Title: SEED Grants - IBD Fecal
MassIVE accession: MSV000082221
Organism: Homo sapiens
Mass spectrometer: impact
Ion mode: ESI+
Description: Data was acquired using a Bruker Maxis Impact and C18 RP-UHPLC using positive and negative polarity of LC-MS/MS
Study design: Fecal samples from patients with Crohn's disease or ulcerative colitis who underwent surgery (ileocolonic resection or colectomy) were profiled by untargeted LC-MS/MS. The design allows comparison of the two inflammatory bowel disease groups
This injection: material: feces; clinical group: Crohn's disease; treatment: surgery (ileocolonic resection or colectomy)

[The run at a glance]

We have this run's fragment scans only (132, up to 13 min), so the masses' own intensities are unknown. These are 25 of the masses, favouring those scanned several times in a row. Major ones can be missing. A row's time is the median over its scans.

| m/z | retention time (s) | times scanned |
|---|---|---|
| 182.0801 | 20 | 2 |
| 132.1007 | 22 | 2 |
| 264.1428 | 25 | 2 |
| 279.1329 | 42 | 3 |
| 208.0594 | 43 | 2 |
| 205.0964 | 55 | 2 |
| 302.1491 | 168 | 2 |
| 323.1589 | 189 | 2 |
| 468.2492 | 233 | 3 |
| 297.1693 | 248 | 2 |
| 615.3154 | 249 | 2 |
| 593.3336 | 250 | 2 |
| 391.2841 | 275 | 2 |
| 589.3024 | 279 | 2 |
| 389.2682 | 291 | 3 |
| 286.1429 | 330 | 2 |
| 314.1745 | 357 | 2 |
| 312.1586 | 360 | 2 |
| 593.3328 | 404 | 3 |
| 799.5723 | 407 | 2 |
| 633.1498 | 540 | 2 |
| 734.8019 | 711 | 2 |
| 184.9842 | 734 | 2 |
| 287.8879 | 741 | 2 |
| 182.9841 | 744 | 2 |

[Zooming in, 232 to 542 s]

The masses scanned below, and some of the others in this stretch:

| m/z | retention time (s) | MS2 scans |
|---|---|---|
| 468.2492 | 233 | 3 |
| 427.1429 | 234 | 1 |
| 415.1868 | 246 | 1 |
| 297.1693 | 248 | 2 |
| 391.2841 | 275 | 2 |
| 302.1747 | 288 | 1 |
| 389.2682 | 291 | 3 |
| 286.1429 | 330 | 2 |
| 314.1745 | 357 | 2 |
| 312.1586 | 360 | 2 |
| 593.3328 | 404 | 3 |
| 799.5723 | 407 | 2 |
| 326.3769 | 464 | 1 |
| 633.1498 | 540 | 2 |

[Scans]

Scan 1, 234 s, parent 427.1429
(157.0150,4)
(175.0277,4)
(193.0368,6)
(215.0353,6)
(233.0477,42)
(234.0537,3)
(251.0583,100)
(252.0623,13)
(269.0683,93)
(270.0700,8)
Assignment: Tentative formulas, best first: C21H23N4O4S+ 0.29.

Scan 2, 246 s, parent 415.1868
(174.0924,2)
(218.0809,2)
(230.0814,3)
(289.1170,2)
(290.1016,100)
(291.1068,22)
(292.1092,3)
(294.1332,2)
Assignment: Tentative composition C22H27N2O6+.
Peaks:
290.1016 C15H16NO5+

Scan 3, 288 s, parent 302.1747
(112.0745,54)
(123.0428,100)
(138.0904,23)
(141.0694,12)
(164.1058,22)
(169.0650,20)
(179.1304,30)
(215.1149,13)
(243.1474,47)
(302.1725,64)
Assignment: C18H24NO3+; most likely C18H23NO3 as [M+H]+. No structure assigned.
Ranked candidates for C18H23NO3 [M+H]+:
O=C(C=CC=CCCc1ccc(O)c(O)c1)N1CCCCC1 (in silico) 0.17
something else 0.83
Peaks:
112.0745 C6H10NO+
123.0428 C7H7O2+
138.0904 C8H12NO+
141.0694 C11H9+
164.1058 C10H14NO+
179.1304 C11H17NO+•
302.1725 C18H24NO3+ precursor

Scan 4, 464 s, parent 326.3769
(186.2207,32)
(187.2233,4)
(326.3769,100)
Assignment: [M]+ of C22H48N: Didecyl-dimethylammonium, CCCCCCCCCC[N+](C)(C)CCCCCCCCCC, or an isomer much like it. Class: Organonitrogen compounds.
Peaks:
186.2207 C12H28N+
326.3769 C22H48N+ precursor

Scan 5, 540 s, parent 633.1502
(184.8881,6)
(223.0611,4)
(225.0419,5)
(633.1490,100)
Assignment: Reads as siloxane background ion. A better scan would help confirm this.

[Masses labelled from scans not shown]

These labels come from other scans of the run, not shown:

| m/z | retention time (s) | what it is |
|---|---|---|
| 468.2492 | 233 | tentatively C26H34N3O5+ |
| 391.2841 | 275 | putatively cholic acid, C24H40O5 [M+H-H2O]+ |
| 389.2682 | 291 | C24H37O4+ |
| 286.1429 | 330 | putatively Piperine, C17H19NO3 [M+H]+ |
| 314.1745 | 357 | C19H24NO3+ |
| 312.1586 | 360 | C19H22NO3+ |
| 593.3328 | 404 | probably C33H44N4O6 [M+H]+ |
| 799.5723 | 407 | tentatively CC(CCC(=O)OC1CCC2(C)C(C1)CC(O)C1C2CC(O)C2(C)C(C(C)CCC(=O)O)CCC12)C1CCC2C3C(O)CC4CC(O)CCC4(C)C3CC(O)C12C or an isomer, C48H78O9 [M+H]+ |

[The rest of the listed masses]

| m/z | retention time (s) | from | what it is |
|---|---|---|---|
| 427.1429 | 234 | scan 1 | unknown |
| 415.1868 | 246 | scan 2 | tentatively C22H27N2O6+ |
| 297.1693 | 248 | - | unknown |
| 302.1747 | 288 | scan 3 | probably C18H23NO3 [M+H]+ |
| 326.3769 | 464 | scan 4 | Didecyl-dimethylammonium or an isomer, C22H48N [M]+, usually a lab contaminant |
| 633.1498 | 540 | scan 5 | probably a siloxane background ion |